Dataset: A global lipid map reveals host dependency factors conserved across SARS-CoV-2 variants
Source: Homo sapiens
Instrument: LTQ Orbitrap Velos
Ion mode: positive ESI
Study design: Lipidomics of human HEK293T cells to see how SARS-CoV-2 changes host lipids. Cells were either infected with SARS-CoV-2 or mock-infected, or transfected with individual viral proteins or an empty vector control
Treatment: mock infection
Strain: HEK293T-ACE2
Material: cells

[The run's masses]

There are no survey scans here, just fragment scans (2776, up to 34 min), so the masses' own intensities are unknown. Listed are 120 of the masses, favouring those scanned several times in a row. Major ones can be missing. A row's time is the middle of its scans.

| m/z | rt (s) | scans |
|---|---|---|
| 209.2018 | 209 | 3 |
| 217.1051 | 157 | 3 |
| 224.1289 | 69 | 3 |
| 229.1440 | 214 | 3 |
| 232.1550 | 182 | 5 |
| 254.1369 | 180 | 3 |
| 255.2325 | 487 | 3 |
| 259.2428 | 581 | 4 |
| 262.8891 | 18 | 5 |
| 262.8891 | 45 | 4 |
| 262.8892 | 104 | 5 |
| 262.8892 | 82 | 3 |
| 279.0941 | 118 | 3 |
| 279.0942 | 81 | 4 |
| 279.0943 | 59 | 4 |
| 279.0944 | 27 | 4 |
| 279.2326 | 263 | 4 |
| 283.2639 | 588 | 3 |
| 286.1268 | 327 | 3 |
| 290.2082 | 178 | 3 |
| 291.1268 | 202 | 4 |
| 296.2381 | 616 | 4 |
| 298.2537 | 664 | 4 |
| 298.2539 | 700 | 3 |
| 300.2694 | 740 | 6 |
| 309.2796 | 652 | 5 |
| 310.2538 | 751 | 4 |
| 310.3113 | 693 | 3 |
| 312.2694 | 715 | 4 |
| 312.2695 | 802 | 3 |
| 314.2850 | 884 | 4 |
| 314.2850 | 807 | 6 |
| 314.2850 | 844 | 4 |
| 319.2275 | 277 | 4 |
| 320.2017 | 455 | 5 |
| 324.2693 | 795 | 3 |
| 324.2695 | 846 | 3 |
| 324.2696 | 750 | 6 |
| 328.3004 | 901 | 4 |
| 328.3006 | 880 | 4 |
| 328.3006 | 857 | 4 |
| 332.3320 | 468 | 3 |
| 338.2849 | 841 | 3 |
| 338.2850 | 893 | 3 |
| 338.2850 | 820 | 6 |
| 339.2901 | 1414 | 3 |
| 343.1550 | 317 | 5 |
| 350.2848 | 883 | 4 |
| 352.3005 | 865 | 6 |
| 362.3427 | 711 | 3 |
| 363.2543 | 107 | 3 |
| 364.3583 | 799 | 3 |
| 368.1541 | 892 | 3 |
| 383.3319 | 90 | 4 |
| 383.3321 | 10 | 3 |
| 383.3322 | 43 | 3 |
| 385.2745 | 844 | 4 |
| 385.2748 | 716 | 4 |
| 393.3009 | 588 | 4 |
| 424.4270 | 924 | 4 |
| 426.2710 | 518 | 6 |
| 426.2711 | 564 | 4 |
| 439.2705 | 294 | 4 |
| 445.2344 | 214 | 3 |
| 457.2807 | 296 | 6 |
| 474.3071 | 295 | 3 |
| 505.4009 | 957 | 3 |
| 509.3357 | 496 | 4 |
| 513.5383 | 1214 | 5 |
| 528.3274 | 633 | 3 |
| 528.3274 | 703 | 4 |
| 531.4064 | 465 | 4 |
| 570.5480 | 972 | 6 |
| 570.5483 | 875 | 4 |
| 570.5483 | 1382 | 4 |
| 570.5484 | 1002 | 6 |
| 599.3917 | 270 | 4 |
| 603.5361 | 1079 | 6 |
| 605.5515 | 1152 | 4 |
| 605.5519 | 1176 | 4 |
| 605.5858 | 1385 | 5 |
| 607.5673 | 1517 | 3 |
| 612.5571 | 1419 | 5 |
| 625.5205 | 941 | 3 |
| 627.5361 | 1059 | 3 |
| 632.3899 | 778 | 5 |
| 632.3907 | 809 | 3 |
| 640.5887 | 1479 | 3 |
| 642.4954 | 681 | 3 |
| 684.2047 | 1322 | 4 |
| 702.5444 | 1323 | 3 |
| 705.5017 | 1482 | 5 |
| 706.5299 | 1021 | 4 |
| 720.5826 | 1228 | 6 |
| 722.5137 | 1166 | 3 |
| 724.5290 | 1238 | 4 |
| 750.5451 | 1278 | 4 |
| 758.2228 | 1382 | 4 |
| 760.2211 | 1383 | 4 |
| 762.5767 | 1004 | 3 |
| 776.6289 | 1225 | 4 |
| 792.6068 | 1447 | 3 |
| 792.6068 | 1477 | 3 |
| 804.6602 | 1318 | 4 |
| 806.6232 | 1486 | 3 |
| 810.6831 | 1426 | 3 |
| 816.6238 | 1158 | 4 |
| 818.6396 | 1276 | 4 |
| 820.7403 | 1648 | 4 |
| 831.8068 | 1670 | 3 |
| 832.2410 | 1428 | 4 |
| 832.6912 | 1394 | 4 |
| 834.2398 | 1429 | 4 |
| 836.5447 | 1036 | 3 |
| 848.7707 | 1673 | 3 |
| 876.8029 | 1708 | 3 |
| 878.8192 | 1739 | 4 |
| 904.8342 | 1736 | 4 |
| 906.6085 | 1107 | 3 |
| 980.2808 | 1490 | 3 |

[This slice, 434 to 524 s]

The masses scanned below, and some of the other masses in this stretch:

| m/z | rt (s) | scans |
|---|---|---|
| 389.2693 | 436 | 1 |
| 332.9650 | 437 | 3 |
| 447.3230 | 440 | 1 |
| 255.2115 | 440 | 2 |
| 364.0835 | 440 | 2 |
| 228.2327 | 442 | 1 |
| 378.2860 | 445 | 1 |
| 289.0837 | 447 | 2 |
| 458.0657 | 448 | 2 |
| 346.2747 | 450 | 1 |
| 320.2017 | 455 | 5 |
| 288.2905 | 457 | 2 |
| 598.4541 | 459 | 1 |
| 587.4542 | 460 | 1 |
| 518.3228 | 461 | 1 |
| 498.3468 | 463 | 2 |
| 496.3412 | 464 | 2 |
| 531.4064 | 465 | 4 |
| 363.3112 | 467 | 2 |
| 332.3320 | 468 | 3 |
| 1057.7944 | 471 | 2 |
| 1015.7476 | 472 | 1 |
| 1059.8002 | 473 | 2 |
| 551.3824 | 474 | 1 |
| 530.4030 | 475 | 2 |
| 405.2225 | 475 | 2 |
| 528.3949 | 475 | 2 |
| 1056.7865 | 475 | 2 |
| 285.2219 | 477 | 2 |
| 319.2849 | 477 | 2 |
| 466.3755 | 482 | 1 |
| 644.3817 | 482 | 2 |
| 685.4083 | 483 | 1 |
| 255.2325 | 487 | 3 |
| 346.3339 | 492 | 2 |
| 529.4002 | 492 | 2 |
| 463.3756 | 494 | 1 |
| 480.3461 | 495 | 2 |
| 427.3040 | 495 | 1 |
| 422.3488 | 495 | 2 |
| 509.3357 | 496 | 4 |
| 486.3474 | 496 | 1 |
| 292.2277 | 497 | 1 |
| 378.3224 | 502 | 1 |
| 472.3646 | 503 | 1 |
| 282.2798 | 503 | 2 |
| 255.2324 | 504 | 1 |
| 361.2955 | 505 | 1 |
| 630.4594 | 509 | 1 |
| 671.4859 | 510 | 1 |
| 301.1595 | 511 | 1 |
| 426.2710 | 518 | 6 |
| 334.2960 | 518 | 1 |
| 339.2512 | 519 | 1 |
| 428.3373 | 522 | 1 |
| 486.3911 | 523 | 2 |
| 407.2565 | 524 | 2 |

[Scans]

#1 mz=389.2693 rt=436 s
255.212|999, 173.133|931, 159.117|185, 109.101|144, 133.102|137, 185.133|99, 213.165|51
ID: Ion formula C24H37O4+; adduct and structure open. Estimated probability 1.00. Likely class: Prenol lipids.
Assigned peaks: m/z 109.101 C8H13+ | m/z 133.102 C10H13+ | m/z 159.117 C12H15+ | m/z 173.133 C13H17+ | m/z 185.133 C14H17+ | m/z 213.165 C16H21+ | m/z 255.212 C19H27+

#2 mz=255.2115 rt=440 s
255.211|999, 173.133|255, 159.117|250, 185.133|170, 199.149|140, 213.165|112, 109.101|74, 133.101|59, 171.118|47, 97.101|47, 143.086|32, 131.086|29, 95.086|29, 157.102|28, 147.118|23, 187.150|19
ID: Ion formula C19H27+; adduct and structure open. Estimated probability 1.00.
Assigned peaks: m/z 95.086 C7H11+ | m/z 97.101 C7H13+ | m/z 109.101 C8H13+ | m/z 131.086 C10H11+ | m/z 133.101 C10H13+ | m/z 143.086 C11H11+ | m/z 147.118 C11H15+ | m/z 157.102 C12H13+ (C7H14 lost) | m/z 159.117 C12H15+ (C7H12 lost) | m/z 171.118 C13H15+ (C6H12 lost) | m/z 173.133 C13H17+ (C6H10 lost) | m/z 185.133 C14H17+ (C5H10 lost) | m/z 199.149 C15H19+ (C4H8 lost) | m/z 213.165 C16H21+ (C3H6 lost) | m/z 255.211 C19H27+ (precursor)

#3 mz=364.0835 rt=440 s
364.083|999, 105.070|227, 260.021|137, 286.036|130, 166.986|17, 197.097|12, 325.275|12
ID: C21H18NOS2+; most likely C21H17NOS2 as [M+H]+. No structure assigned. Estimated probability 0.98. Likely class: Benzothiazoles.
Assigned peaks: m/z 105.070 C8H9+ | m/z 197.097 C14H13O+ | m/z 260.021 C13H10NOS2+ | m/z 286.036 C15H12NOS2+ (C6H6 lost) | m/z 364.083 C21H18NOS2+ (precursor)

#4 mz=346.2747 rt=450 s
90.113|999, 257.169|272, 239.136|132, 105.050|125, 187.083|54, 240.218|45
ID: Best ion formula, uncertain: C22H36NO2+. This scan alone may not settle the call. Some main peaks are unassigned, so the spectrum may be mixed.

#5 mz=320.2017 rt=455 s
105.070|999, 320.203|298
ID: C22H26NO+; most likely C22H22O as [M+NH4]+. No structure assigned. Estimated probability 0.95.
Possible structures for C22H22O [M+NH4]+ (probability): 3,4-bis(1-phenylethyl)phenol, CC(c1ccccc1)c1ccc(O)cc1C(C)c1ccccc1, p=16% | 3,5-bis(1-phenylethyl)phenol, CC(c1ccccc1)c1cc(O)cc(C(C)c2ccccc2)c1, p=6% | other, p=78%
Assigned peaks: m/z 105.070 C8H9+ | m/z 320.203 C22H26NO+ (precursor)

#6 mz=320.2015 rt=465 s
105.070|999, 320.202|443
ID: Ion formula C22H26NO+; adduct and structure open. Estimated probability 0.97.
Assigned peaks: m/z 105.070 C8H9+ | m/z 320.202 C22H26NO+ (precursor)

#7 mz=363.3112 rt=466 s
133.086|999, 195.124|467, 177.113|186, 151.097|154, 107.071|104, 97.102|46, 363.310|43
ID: Putatively 3,6,9,12-Tetraoxatetracosan-1-ol (C20H42O5, [M+H]+): CCCCCCCCCCCCOCCOCCOCCOCCO The spectrum does not place double bonds or branches.
Assigned peaks: m/z 151.097 C6H15O4+ | m/z 195.124 C8H19O5+ | m/z 363.310 C20H43O5+ (precursor)

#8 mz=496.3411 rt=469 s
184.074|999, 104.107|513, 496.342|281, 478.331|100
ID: LPC 16:0, C24H50NO7P, [M+H]+; lysophosphatidylcholine by its class-specific fragments.
Assigned peaks: m/z 104.107 C5H14NO+ | m/z 184.074 C5H15NO4P+ | m/z 478.331 C24H49NO6P+ (H2O lost) | m/z 496.342 C24H51NO7P+ (precursor)

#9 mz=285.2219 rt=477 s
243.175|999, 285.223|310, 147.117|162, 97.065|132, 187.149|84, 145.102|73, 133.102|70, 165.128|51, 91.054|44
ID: Ion formula C20H29O+; adduct and structure open. Estimated probability 0.99.
Assigned peaks: m/z 91.054 C7H7+ | m/z 97.065 C6H9O+ | m/z 133.102 C10H13+ | m/z 145.102 C11H13+ | m/z 147.117 C11H15+ | m/z 165.128 C11H17O+ | m/z 187.149 C14H19+ (C6H10O lost) | m/z 243.175 C17H23O+ (C3H6 lost) | m/z 285.223 C20H29O+ (precursor)

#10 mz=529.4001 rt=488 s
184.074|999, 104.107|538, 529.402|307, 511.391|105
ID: Mass differences fit H2O to 511.391. Small ions: 104.107 C5H14NO+. Possible markers: 104.107 (choline). Formula: undetermined. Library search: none.

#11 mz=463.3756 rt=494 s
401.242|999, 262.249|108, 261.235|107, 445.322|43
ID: Best ion formula, uncertain: C24H51N2O6+. This ion alone may not settle the call. Some main peaks are unassigned, so the spectrum may be mixed.

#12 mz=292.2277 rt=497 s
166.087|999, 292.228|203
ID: C18H30NO2+; most likely C18H29NO2 as [M+H]+. No structure assigned. This scan alone may not settle the call. Estimated probability 0.73.
Assigned peaks: m/z 166.087 C9H12NO2+ | m/z 292.228 C18H30NO2+ (precursor)

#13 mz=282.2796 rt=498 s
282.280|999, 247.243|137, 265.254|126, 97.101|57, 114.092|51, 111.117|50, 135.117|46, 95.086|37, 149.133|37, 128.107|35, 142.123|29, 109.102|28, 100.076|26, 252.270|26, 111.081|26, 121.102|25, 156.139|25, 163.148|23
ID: C18H35NO, seen as [M+H]+: FA 18:1 amide. (fatty acid amide).
Assigned peaks: m/z 95.086 C7H11+ | m/z 97.101 C7H13+ | m/z 100.076 C5H10NO+ | m/z 109.102 C8H13+ | m/z 111.081 C7H11O+ | m/z 111.117 C8H15+ | m/z 114.092 C6H12NO+ | m/z 121.102 C9H13+ | m/z 128.107 C7H14NO+ | m/z 135.117 C10H15+ | m/z 142.123 C8H16NO+ | m/z 149.133 C11H17+ | m/z 156.139 C9H18NO+ | m/z 247.243 C18H31+ (H2O + NH3 lost) | m/z 265.254 C18H33O+ (NH3 lost) | m/z 282.280 C18H36NO+ (precursor)

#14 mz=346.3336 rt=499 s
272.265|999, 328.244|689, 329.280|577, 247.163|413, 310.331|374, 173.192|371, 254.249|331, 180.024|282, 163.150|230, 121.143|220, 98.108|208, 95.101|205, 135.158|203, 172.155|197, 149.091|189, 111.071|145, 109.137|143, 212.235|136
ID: Best ion formula, uncertain: C20H44NO3+. This scan alone may not settle the call. Some main peaks are unassigned, so the spectrum may be mixed.

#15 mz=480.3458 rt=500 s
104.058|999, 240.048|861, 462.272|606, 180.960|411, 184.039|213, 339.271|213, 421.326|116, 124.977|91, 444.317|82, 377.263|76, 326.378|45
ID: Best ion formula, uncertain: C24H51NO6P+. This scan alone may not settle the call. Some main peaks are unassigned, so the spectrum may be mixed.

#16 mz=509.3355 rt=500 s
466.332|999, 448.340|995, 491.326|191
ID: Mass differences fit H2O to 491.326. Ranked ion formulas (unconfirmed): C24H50N2O7P+ 0.81. If right, neutral C24H49N2O7P, [M+H]+. Assuming C24H50N2O7P+: assigned ions: 491.326 C24H48N2O6P+, 466.332 C23H49NO6P+. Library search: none.

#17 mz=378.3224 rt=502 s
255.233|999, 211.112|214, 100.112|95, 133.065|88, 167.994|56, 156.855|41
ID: Best ion formula, uncertain: C20H44NO5+. This ion alone may not settle the call. Some main peaks are unassigned, so the spectrum may be mixed.

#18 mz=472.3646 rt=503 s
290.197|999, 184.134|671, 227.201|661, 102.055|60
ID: Ion formula C26H50NO6+; adduct and structure open. Estimated probability 0.93.
Assigned peaks: m/z 102.055 C4H8NO2+ | m/z 184.134 C10H18NO2+ | m/z 227.201 C14H27O2+ | m/z 290.197 C14H28NO5+

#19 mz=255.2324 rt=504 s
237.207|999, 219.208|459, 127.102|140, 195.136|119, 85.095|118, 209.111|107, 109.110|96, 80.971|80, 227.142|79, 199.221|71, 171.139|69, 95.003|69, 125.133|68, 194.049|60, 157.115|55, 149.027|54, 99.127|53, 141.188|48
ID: Best ion formula, uncertain: C16H31O2+. Some main peaks are unassigned, so the spectrum may be mixed.

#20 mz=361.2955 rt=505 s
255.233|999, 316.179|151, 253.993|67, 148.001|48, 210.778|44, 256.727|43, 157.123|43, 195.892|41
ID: C20H41O5+; most likely C20H40O5 as [M+H]+. No structure assigned. Estimated probability 0.71.
Possible structures for C20H40O5 [M+H]+ (probability): 2-[2-(2-hydroxyethoxy)ethoxy]ethyl tetradecanoate, CCCCCCCCCCCCCC(=O)OCCOCCOCCO, p=49% | other, p=51%
Assigned peaks: m/z 157.123 C9H17O2+ | m/z 255.233 C16H31O2+

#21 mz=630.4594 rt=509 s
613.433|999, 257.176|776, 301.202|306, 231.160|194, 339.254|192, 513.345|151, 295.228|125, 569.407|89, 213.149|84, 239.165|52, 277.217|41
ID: Mass differences fit NH3 to 613.433. Ranked ion formulas (unconfirmed): C34H64NO9+ 0.88. If right, neutral C34H60O9, [M+NH4]+. Assuming C34H64NO9+: fragments: 613.433 C34H61O9+, 569.407 C32H57O8+, 513.345 C28H49O8+, 339.254 C20H35O4+, 301.202 C16H29O5+, 295.228 C18H31O3+, 277.217 C18H29O2+, 257.176 C14H25O4+, 239.165 C14H23O3+, 231.160 C12H23O4+, 213.149 C12H21O3+. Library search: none.

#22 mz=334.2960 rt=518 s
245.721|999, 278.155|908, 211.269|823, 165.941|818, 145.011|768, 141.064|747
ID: Ion formula C18H40NO4+; adduct and structure open. This ion alone may not settle the call.

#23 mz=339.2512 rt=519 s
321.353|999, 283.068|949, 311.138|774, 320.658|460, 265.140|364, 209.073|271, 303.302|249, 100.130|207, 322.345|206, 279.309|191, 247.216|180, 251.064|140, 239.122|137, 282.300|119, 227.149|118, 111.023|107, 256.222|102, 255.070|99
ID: Ion formula C18H36NaO4+; adduct and structure open. This ion alone may not settle the call. Some main peaks are unassigned, so the spectrum may be mixed.

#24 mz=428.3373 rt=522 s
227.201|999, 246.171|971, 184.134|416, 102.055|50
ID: The ion is best explained as C24H46NO5+.
Assigned peaks: m/z 102.055 C4H8NO2+ | m/z 184.134 C10H18NO2+ | m/z 227.201 C14H27O2+ | m/z 246.171 C12H24NO4+

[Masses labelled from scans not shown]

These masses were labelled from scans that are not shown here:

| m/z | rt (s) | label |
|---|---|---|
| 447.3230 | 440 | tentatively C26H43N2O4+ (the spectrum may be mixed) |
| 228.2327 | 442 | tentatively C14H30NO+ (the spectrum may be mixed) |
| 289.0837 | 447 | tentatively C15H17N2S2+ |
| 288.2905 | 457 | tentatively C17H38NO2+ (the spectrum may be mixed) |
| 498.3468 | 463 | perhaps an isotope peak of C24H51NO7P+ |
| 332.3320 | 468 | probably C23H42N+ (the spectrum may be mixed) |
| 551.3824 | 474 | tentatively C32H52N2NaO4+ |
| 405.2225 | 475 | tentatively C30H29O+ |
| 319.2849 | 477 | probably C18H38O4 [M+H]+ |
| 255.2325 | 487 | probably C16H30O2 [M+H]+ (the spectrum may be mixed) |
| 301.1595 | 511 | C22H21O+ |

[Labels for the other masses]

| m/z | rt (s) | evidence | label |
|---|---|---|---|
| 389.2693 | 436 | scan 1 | C24H37O4+ |
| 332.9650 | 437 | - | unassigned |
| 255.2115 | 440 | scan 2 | C19H27+ |
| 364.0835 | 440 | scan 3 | probably C21H17NOS2 [M+H]+ |
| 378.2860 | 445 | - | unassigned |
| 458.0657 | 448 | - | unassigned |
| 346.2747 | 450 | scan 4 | tentatively C22H36NO2+ (the spectrum may be mixed) |
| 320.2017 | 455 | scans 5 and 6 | probably C22H22O [M+NH4]+ |
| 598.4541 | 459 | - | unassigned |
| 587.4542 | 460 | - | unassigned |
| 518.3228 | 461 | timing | probably [M+Na]+ of the molecule that gives 496.3412 (LPC 16:0) |
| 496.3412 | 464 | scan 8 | LPC 16:0, C24H50NO7P [M+H]+ |
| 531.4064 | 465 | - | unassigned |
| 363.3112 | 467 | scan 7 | putatively 3,6,9,12-Tetraoxatetracosan-1-ol or an isomer, C20H42O5 [M+H]+, usually a lab contaminant |
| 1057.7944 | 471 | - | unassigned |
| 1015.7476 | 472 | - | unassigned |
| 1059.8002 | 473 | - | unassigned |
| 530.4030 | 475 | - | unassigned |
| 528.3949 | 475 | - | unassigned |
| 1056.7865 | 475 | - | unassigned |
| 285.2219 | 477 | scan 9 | C20H29O+ |
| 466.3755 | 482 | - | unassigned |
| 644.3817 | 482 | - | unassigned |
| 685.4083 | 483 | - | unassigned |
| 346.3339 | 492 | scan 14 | tentatively C20H44NO3+ (the spectrum may be mixed) |
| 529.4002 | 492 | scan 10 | unassigned |
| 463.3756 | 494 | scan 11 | tentatively C24H51N2O6+ (the spectrum may be mixed) |
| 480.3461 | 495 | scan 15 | tentatively C24H51NO6P+ (the spectrum may be mixed) |
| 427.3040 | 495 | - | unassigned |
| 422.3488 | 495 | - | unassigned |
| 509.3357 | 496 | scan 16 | unassigned |
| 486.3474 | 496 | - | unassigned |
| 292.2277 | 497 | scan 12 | probably C18H29NO2 [M+H]+ |
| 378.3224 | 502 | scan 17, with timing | probably [M+NH4]+ of the molecule that gives 361.2955 (C20H40O5) |
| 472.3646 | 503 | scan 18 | C26H50NO6+ |
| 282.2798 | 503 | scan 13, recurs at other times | putatively FA 18:1 amide, C18H35NO [M+H]+, usually a lab contaminant (perhaps background, or a peak's tail) |
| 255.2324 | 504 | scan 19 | tentatively C16H31O2+ (the spectrum may be mixed) |
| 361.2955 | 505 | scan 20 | probably C20H40O5 [M+H]+ |
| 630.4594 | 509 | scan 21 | unassigned |
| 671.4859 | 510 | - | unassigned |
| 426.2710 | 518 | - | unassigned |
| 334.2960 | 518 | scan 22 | probably C18H40NO4+ |
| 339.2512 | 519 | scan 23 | probably C18H36NaO4+ (the spectrum may be mixed) |
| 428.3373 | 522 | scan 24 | C24H46NO5+ |
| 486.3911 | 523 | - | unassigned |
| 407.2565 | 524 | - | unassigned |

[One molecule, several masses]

- At 464 s, 2 masses probably come from one molecule, LPC 16:0 (C24H50NO7P): 496.3412 [M+H]+ and 518.3228 [M+Na]+.
- At 505 s, 2 masses probably come from one molecule, C20H40O5: 361.2955 [M+H]+ and 378.3224 [M+NH4]+.